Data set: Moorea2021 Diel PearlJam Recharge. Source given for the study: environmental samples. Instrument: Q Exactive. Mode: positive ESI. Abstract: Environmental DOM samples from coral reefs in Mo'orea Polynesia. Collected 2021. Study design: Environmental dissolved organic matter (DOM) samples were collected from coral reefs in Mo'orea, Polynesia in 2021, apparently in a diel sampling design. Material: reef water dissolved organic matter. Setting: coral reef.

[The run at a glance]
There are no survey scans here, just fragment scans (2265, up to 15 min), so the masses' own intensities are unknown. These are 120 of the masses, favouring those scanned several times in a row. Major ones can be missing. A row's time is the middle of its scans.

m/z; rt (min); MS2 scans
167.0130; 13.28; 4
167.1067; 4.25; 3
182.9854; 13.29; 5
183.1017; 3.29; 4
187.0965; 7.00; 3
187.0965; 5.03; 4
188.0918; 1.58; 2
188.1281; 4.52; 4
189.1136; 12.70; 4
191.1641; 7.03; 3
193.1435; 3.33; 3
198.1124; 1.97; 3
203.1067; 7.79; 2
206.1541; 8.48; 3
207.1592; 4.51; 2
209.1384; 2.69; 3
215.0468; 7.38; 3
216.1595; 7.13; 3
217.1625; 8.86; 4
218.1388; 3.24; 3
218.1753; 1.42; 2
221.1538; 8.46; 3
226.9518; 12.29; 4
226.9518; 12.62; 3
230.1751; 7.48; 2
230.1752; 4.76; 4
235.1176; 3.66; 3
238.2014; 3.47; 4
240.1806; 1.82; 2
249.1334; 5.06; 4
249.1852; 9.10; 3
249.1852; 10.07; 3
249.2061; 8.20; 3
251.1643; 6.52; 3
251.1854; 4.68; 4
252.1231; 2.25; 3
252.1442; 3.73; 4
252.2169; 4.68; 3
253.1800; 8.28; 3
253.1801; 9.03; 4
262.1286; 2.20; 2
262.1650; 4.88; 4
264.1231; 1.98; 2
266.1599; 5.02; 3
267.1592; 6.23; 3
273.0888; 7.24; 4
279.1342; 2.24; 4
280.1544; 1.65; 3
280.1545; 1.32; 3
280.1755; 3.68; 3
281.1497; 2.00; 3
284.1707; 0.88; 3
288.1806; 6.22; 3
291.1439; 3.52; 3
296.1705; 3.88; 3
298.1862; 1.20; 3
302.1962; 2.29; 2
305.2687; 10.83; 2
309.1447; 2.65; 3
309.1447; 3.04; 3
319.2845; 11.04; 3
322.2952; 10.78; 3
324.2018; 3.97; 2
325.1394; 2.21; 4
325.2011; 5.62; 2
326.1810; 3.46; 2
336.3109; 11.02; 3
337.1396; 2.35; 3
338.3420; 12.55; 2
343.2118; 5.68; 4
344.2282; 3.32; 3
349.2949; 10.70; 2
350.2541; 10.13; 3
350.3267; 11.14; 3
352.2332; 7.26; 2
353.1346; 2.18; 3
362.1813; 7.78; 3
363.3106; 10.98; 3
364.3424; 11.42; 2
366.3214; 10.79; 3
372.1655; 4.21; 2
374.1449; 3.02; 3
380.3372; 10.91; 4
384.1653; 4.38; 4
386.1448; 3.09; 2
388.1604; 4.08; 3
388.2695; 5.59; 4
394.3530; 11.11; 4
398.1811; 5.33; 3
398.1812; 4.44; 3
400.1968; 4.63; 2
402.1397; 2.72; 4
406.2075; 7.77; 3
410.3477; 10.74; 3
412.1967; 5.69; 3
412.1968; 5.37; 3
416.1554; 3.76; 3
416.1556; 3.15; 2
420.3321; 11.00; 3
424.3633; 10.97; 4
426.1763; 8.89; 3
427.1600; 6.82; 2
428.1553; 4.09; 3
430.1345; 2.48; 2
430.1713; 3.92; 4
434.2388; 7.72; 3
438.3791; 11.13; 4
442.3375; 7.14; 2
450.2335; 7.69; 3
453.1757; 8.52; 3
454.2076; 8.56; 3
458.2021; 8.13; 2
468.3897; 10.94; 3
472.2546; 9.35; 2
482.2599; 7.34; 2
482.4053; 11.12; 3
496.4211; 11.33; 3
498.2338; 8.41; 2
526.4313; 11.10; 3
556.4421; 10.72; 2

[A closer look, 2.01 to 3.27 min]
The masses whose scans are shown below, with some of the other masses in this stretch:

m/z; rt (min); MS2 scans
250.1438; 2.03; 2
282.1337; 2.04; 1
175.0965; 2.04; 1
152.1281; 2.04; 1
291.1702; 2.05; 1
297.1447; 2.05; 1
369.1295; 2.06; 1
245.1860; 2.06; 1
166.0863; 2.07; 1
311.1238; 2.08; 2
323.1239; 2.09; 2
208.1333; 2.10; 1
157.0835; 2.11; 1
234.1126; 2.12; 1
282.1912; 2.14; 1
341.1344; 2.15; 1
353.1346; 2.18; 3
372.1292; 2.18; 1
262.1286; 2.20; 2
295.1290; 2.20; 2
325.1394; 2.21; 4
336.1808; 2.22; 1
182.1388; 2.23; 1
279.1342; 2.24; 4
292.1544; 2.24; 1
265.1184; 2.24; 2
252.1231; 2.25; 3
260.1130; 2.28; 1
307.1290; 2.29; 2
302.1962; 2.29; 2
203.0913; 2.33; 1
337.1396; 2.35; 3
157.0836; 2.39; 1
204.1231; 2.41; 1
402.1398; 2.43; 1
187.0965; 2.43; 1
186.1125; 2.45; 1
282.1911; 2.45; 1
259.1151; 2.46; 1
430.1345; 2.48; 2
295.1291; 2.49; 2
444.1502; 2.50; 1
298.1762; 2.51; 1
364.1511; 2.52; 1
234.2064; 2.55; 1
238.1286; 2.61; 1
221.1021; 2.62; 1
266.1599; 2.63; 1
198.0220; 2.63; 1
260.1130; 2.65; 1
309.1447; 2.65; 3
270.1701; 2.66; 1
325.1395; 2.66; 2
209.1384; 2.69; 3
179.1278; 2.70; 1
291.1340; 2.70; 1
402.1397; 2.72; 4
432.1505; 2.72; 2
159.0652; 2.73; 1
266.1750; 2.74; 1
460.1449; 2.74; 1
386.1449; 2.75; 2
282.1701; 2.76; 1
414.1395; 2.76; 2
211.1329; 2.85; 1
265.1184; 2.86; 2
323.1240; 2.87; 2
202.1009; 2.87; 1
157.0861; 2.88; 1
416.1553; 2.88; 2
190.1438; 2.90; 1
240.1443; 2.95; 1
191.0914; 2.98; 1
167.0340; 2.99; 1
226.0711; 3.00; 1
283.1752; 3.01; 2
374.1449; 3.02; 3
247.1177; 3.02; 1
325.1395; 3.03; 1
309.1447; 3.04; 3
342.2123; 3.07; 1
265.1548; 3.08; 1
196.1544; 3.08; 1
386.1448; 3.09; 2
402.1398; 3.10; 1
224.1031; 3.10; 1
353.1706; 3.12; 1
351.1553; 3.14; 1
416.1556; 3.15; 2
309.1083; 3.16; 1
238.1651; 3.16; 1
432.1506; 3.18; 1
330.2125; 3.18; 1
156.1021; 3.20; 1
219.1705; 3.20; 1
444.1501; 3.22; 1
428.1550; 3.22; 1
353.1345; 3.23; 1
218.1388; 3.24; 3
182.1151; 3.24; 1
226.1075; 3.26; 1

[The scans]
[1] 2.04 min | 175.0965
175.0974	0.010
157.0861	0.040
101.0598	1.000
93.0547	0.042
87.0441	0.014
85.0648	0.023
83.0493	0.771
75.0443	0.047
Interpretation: Ion formula C8H15O4+; adduct and structure open.

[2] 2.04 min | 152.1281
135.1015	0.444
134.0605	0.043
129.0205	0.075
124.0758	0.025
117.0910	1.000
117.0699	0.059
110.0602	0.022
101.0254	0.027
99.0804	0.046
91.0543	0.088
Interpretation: Assigned product ions: 135.1015 C6H15O3+, 117.0910 C6H13O2+, 99.0804 C6H11O+. C6H18NO3+; most likely C6H14O3 as [M+NH4]+. No structure assigned.
Candidates for C6H14O3 [M+NH4]+, with the chance of each: Trimethylolpropane, CCC(CO)(CO)CO: 25%; 1,1'-oxydi-2-propanol, CC(O)COCC(C)O: 13%; 3-(3-hydroxypropoxy)propan-1-ol, OCCCOCCCO: 3%; not listed: 59%

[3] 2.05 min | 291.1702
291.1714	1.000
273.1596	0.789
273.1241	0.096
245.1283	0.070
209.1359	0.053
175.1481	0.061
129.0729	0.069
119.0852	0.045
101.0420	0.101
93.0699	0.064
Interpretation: Peaks explained: 273.1596 C16H21N2O2+, 245.1283 C14H17N2O2+, 175.1481 C13H19+, 93.0699 C7H9+. Best ion formula, uncertain: C16H23N2O3+.
Candidates for C16H22N2O3 [M+H]+, with the chance of each: Procaterol, CCC(NC(C)C)C(O)c1ccc(O)c2nc(O)ccc12: 25%; not listed: 75%

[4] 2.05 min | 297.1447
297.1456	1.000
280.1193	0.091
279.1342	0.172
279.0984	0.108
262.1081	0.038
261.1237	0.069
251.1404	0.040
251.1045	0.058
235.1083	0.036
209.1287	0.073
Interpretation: Fragment formulas: 279.1342 C14H19N2O4+, 209.1287 C11H17N2O2+. Best ion formula, uncertain: C14H21N2O5+.

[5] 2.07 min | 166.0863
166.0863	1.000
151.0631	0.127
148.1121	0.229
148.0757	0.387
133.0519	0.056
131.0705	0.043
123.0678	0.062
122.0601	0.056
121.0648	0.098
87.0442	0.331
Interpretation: Fragment formulas: 148.0757 C9H10NO+, 121.0648 C8H9O+, 87.0442 C4H7O2+. C9H12NO2+; most likely C9H11NO2 as [M+H]+. No structure assigned.

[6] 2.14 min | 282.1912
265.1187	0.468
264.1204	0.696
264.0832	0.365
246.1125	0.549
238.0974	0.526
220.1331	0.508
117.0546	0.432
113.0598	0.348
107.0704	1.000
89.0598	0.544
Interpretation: Best ion formula, uncertain: C12H28NO6+. Another ion of the same compound would help confirm this.

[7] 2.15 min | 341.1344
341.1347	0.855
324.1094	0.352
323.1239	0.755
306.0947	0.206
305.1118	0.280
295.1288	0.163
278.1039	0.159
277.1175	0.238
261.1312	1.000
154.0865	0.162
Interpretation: Ion formula C15H21N2O7+; adduct and structure open. This scan alone may not settle the call.

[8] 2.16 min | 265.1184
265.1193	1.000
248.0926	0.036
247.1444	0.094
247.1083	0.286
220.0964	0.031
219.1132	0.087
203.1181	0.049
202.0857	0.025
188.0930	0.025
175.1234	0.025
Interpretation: Assigned product ions: 248.0926 C13H14NO4+, 247.1083 C13H15N2O3+, 219.1132 C12H15N2O2+, 203.1181 C12H15N2O+. Best ion formula, uncertain: C13H17N2O4+.

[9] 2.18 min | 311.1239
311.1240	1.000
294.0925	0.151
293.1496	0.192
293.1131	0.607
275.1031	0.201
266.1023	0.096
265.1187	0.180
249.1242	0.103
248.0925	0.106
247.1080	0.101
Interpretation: Assigned product ions: 293.1131 C14H17N2O5+, 275.1031 C14H15N2O4+, 265.1187 C13H17N2O4+, 249.1242 C13H17N2O3+, 248.0925 C13H14NO4+, 247.1080 C13H15N2O3+. C14H19N2O6+; most likely C14H18N2O6 as [M+H]+. No structure assigned.

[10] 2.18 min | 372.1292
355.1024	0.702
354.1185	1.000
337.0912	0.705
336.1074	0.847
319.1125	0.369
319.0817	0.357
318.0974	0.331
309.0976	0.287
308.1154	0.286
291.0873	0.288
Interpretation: Peaks explained: 354.1185 C16H20NO8+, 337.0912 C16H17O8+, 336.1074 C16H18NO7+. Ion formula C16H22NO9+; adduct and structure open.

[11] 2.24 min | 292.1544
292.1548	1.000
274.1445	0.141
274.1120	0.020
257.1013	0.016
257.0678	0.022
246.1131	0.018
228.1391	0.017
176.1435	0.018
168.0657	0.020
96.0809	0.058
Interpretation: Assigned ions: 274.1445 C16H20NO3+, 168.0657 C8H10NO3+, 96.0809 C6H10N+. C16H22NO4+; most likely C16H21NO4 as [M+H]+. No structure assigned.
Candidates for C16H21NO4 [M+H]+, with the chance of each: O=C1CC2CC3C(=O)C4(O)N5CCCC13C4(C2)C(O)CC5: 10%; not listed: 90%

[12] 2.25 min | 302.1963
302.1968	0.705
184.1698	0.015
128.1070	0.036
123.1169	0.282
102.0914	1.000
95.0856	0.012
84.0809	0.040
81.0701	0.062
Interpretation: Assigned ions: 123.1169 C9H15+, 102.0914 C5H12NO+, 81.0701 C6H9+. [M+H]+ of C15H27NO5; best candidate, uncertain: CC1(C)CC(OC(=O)CCC(=O)O)CC(C)(C)N1CCO.
Candidates for C15H27NO5 [M+H]+, with the chance of each: CC1(C)CC(OC(=O)CCC(=O)O)CC(C)(C)N1CCO: 66%; CC1(C)CC(O)CC(C)(C)N1CCOC(=O)CCC(=O)O: 5%; CCON1C(C)(C)CC(OC(=O)CCC(=O)O)CC1(C)C: 4%; CC(O)N1C(C)(C)CC(OC(=O)CCC(=O)O)CC1(C)C: 3%; not listed: 22%

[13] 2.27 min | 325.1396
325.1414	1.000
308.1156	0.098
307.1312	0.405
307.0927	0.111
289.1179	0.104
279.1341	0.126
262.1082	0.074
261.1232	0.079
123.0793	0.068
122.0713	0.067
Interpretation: Assigned product ions: 289.1179 C15H17N2O4+, 279.1341 C14H19N2O4+. C15H21N2O6+; most likely C15H20N2O6 as [M+H]+. No structure assigned.

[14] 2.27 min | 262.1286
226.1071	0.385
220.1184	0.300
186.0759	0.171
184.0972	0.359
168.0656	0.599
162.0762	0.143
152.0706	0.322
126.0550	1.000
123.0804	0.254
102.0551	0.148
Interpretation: Assigned ions: 226.1071 C11H16NO4+, 168.0656 C8H10NO3+, 126.0550 C6H8NO2+. C11H20NO6+; most likely C11H19NO6 as [M+H]+. No structure assigned.

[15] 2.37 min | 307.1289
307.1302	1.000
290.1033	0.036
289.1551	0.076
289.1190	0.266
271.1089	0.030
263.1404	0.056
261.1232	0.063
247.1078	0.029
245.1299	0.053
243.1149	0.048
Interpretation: Appears at about the same time as scan 13, and together they fit one molecule, C15H20N2O6, as [M+H]+ there and [M+H-H2O]+ here. The ion is then C15H19N2O5+.

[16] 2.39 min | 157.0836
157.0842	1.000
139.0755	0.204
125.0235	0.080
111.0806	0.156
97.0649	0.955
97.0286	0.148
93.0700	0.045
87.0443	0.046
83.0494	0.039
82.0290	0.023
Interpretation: [M+Na]+ of C6H14O3; best candidate, uncertain: 2-(2-Ethoxyethoxy)ethanol, CCOCCOCCO. Likely class: Organooxygen compounds. Another ion of the same compound would help confirm this.

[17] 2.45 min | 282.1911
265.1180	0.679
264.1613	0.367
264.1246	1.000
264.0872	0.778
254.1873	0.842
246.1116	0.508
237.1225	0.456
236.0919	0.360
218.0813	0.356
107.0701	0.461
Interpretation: Best ion formula, uncertain: C12H28NO6+. Another ion of the same compound would help confirm this.

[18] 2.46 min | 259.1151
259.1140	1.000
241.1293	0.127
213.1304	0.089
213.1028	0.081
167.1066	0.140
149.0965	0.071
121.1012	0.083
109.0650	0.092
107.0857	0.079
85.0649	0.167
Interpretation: C10H20NaO6+; most likely C10H20O6 as [M+Na]+. No structure assigned. Another ion of the same compound would help confirm this.

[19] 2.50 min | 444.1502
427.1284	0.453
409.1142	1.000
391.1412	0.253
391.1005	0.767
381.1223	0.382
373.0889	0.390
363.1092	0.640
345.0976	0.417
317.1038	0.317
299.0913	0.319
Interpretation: Fragment formulas: 409.1142 C19H21O10+, 345.0976 C18H17O7+, 299.0913 C17H15O5+. C19H26NO11+; most likely C19H22O11 as [M+NH4]+. No structure assigned.

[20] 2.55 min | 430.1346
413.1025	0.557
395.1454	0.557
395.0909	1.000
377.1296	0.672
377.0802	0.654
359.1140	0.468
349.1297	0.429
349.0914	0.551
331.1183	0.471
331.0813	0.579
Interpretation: Assigned ions: 349.0914 C17H17O8+, 331.0813 C17H15O7+. C18H24NO11+; most likely C18H20O11 as [M+NH4]+. No structure assigned.

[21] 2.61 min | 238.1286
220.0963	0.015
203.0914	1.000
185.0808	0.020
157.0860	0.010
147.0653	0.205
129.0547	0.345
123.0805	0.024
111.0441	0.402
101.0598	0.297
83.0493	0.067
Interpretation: Assigned product ions: 203.0914 C9H15O5+, 129.0547 C6H9O3+, 111.0441 C6H7O2+. Ion formula C9H20NO6+; adduct and structure open. Likely class: Hydroxy acids and derivatives.

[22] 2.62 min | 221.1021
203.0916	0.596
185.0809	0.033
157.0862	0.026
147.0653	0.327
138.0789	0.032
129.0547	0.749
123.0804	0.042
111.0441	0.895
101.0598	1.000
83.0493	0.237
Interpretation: Fragments: 129.0547 C6H9O3+, 111.0441 C6H7O2+, 101.0598 C5H9O2+. Ion formula C9H17O6+; adduct and structure open.

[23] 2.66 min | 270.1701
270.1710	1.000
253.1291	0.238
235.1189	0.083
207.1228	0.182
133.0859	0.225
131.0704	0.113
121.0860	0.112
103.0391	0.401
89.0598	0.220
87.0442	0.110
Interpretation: Assigned ions: 131.0704 C6H11O3+, 121.0860 C5H13O3+, 103.0391 C4H7O3+, 87.0442 C4H7O2+. Best ion formula, uncertain: C14H24NO4+.

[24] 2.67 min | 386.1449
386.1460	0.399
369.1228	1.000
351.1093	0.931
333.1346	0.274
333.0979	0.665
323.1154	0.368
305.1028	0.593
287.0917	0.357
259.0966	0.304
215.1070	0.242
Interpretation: Assigned product ions: 333.0979 C17H17O7+, 305.1028 C16H17O6+, 287.0917 C16H15O5+. C17H24NO9+; most likely C17H20O9 as [M+NH4]+. No structure assigned.

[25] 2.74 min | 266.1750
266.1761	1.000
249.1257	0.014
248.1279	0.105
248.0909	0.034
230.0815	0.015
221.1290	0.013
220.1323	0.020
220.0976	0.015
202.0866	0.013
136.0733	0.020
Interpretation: Best ion formula, uncertain: C15H24NO3+. This scan alone may not settle the call.

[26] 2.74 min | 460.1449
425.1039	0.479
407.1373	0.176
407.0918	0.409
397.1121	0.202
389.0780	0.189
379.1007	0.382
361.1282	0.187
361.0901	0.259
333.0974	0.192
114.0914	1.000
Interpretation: Low-mass fragments fit 114.0914 C6H12NO+.

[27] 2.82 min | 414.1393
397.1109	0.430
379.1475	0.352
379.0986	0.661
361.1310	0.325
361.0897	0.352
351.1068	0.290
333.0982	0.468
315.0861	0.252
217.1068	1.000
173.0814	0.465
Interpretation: Best ion formula, uncertain: C18H24NO10+. Another ion of the same compound would help confirm this.

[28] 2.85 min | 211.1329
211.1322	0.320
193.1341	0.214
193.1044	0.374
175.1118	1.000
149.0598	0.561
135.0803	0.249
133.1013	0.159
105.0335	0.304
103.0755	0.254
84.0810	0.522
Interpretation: Precursor loses 2 H2O to 175.1118. Low-mass fragments fit 135.0803 C9H11O+, 133.1013 C10H13+, 103.0755 C5H11O2+.

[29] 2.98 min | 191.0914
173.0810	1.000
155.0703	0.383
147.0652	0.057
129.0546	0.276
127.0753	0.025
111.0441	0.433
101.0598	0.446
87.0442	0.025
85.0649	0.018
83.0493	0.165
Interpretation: Assigned ions: 173.0810 C8H13O4+, 101.0598 C5H9O2+. [M+H]+ of C8H14O5; best candidate, uncertain: 6-(2-hydroxyethoxy)-6-oxohexanoic acid, O=C(O)CCCCC(=O)OCCO.
Candidates for C8H14O5 [M+H]+, with the chance of each: 6-(2-hydroxyethoxy)-6-oxohexanoic acid, O=C(O)CCCCC(=O)OCCO: 52%; 5-(2-hydroxy-1,3-dioxolan-2-yl)pentanoic acid, O=C(O)CCCCC1(O)OCCO1: 3%; not listed: 45%

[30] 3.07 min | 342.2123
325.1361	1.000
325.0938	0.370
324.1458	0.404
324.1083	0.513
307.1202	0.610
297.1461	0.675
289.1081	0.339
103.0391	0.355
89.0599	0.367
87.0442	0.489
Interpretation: Fragment formulas: 103.0391 C4H7O3+, 89.0599 C4H9O2+, 87.0442 C4H7O2+. Best ion formula, uncertain: C14H32NO8+. Some main peaks are unassigned, so the spectrum may be mixed.

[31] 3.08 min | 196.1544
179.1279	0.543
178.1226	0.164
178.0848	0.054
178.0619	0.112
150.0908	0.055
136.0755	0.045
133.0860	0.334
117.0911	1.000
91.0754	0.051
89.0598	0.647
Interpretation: Assigned product ions: 179.1279 C8H19O4+, 117.0911 C6H13O2+, 89.0598 C4H9O2+. Likely 2-[2-(2-Ethoxyethoxy)ethoxy]ethanol, CCOCCOCCOCCO (C8H18O4, [M+NH4]+). Likely class: Organooxygen compounds.
Candidates for C8H18O4 [M+NH4]+, with the chance of each: 2-[2-(2-Ethoxyethoxy)ethoxy]ethanol, CCOCCOCCOCCO: 72%; not listed: 28%

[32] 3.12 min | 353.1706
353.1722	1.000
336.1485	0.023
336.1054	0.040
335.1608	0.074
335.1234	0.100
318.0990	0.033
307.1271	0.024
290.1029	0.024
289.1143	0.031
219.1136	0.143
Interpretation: Best ion formula, uncertain: C17H25N2O6+. This scan alone may not settle the call.

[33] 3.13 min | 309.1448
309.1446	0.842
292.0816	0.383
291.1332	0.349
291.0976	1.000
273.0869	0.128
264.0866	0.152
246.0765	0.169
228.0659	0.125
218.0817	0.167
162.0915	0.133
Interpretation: Assigned ions: 246.0765 C13H12NO4+, 218.0817 C12H12NO3+. Ion formula C15H21N2O5+; adduct and structure open.

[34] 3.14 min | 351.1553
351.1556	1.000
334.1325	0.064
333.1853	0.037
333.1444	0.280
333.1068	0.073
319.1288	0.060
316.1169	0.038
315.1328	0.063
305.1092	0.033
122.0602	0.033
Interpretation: Assigned product ions: 333.1444 C17H21N2O5+, 319.1288 C16H19N2O5+, 122.0602 C7H8NO+. Best ion formula, uncertain: C17H23N2O6+.

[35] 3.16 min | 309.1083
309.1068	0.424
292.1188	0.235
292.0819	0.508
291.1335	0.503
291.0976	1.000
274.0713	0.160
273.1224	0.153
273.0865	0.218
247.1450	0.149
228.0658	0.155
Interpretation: Fragment formulas: 292.0819 C14H14NO6+, 291.0976 C14H15N2O5+, 274.0713 C14H12NO5+, 273.0865 C14H13N2O4+. Best ion formula, uncertain: C14H17N2O6+.

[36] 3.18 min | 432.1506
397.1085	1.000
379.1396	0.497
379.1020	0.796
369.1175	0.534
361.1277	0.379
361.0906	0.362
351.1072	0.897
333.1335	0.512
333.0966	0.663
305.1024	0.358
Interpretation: Fragments: 379.1020 C18H19O9+, 369.1175 C17H21O9+, 351.1072 C17H19O8+, 333.0966 C17H17O7+. C18H26NO11+; most likely C18H22O11 as [M+NH4]+. No structure assigned.

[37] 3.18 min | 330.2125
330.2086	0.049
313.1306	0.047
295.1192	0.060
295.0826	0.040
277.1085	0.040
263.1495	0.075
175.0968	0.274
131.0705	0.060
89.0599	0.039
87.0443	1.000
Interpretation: Low-mass fragments fit 87.0443 C4H7O2+.

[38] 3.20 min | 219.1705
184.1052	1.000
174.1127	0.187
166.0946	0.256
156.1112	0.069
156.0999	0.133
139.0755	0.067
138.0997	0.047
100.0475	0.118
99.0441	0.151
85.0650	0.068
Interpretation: Peaks explained: 174.1127 C8H16NO3+, 99.0441 C5H7O2+, 85.0650 C5H9O+. C10H23N2O3+; most likely C10H19NO3 as [M+NH4]+. No structure assigned. Some main peaks are unassigned, so the spectrum may be mixed.

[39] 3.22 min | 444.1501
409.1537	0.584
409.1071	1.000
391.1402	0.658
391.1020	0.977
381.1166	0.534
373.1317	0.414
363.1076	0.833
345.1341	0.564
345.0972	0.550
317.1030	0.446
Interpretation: Peaks explained: 391.1020 C19H19O9+, 363.1076 C18H19O8+, 345.0972 C18H17O7+. C19H26NO11+; most likely C19H22O11 as [M+NH4]+. No structure assigned.

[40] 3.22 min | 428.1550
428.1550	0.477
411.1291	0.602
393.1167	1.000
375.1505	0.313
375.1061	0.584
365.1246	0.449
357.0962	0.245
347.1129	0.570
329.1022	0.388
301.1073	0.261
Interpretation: Peaks explained: 411.1291 C19H23O10+, 365.1246 C18H21O8+, 347.1129 C18H19O7+, 329.1022 C18H17O6+. C19H26NO10+; most likely C19H22O10 as [M+NH4]+. No structure assigned.

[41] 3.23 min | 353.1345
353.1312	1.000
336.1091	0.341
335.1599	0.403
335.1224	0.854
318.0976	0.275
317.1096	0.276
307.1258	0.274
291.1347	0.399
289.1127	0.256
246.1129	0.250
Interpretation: Precursor loses NH3 to 336.1091, H2O + NH3 to 318.0976.

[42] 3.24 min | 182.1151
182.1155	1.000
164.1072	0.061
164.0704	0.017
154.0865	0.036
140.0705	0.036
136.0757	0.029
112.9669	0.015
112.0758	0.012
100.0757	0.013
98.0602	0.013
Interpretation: Ion formula C8H17NNaO2+; adduct and structure open. Another ion of the same compound would help confirm this.

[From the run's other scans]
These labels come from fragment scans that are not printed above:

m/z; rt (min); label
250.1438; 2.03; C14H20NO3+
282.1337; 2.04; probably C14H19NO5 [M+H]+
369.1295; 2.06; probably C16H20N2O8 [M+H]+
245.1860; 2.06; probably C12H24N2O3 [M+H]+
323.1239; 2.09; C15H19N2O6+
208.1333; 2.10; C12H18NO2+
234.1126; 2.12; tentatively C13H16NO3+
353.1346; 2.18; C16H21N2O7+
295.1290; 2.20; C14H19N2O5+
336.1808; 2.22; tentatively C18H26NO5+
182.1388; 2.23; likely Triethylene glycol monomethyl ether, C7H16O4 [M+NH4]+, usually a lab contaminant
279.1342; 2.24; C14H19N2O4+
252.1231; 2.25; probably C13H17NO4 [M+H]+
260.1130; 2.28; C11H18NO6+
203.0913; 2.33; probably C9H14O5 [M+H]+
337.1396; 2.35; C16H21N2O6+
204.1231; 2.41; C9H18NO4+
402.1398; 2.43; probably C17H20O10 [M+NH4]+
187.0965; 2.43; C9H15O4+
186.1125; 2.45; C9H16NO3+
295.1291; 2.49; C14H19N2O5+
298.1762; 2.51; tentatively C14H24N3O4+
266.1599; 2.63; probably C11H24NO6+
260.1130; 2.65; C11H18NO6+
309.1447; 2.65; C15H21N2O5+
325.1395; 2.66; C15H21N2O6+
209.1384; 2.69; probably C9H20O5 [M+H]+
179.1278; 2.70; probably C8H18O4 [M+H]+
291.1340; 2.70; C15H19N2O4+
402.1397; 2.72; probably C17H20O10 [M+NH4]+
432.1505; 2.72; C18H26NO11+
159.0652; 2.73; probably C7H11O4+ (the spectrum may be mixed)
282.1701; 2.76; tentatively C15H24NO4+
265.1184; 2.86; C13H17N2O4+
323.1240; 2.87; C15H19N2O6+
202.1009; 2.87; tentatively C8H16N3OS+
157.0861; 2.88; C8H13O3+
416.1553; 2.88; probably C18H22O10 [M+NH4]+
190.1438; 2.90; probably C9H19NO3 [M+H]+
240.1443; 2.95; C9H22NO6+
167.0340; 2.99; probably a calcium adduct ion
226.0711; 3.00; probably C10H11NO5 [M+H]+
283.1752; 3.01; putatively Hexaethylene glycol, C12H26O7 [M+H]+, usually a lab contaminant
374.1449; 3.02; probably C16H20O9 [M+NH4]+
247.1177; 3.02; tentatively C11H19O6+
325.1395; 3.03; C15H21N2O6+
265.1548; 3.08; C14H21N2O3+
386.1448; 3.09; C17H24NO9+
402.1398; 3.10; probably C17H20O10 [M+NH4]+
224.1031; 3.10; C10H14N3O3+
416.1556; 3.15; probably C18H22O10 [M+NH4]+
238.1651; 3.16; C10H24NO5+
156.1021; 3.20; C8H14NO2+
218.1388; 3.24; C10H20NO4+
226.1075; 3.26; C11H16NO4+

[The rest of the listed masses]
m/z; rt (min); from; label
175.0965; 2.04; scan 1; C8H15O4+
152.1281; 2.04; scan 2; probably C6H14O3 [M+NH4]+
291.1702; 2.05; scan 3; tentatively C16H23N2O3+
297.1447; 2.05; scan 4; tentatively C14H21N2O5+
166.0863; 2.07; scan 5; probably C9H11NO2 [M+H]+
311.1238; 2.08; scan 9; probably C14H18N2O6 [M+H]+
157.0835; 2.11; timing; probably [M+Na]+ of the molecule that gives 152.1281 (C6H14O3)
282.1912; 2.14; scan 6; tentatively C12H28NO6+
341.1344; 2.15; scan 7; probably C15H21N2O7+
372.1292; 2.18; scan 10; C16H22NO9+
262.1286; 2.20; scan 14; probably C11H19NO6 [M+H]+
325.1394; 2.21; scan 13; probably C15H20N2O6 [M+H]+
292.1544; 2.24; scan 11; probably C16H21NO4 [M+H]+
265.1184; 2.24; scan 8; tentatively C13H17N2O4+
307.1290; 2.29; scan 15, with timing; probably [M+H-H2O]+ of the molecule that gives 325.1394 (C15H20N2O6)
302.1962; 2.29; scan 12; tentatively CC1(C)CC(OC(=O)CCC(=O)O)CC(C)(C)N1CCO, C15H27NO5 [M+H]+, usually a lab contaminant
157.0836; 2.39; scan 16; tentatively 2-(2-Ethoxyethoxy)ethanol, C6H14O3 [M+Na]+, usually a lab contaminant
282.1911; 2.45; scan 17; tentatively C12H28NO6+
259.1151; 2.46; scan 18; probably C10H20O6 [M+Na]+
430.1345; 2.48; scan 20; probably C18H20O11 [M+NH4]+
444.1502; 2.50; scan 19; probably C19H22O11 [M+NH4]+
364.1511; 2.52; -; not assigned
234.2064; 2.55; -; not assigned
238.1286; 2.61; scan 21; C9H20NO6+
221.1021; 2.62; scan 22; C9H17O6+
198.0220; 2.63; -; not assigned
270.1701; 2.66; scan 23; tentatively C14H24NO4+
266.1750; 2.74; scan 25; tentatively C15H24NO3+
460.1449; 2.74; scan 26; not assigned
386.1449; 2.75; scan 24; probably C17H20O9 [M+NH4]+
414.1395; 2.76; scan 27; tentatively C18H24NO10+
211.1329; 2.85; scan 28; not assigned
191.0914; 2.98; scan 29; tentatively 6-(2-hydroxyethoxy)-6-oxohexanoic acid, C8H14O5 [M+H]+, usually a lab contaminant
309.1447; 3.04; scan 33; probably C15H21N2O5+
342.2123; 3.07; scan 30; tentatively C14H32NO8+ (the spectrum may be mixed)
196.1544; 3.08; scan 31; likely 2-[2-(2-Ethoxyethoxy)ethoxy]ethanol, C8H18O4 [M+NH4]+, usually a lab contaminant
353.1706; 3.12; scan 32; tentatively C17H25N2O6+
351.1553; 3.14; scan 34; tentatively C17H23N2O6+
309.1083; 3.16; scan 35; tentatively C14H17N2O6+
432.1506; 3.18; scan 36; probably C18H22O11 [M+NH4]+
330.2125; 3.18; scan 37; not assigned
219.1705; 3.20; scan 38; probably C10H19NO3 [M+NH4]+ (the spectrum may be mixed)
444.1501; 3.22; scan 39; probably C19H22O11 [M+NH4]+
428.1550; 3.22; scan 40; probably C19H22O10 [M+NH4]+
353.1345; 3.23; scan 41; not assigned
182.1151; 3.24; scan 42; probably C8H17NNaO2+

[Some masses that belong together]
- At 2.04 min, 2 masses probably come from one molecule, C6H14O3: 152.1281 [M+NH4]+ and 157.0835 [M+Na]+.
- At 2.21 min, 2 masses probably come from one molecule, C15H20N2O6: 325.1394 [M+H]+ and 307.1290 [M+H-H2O]+.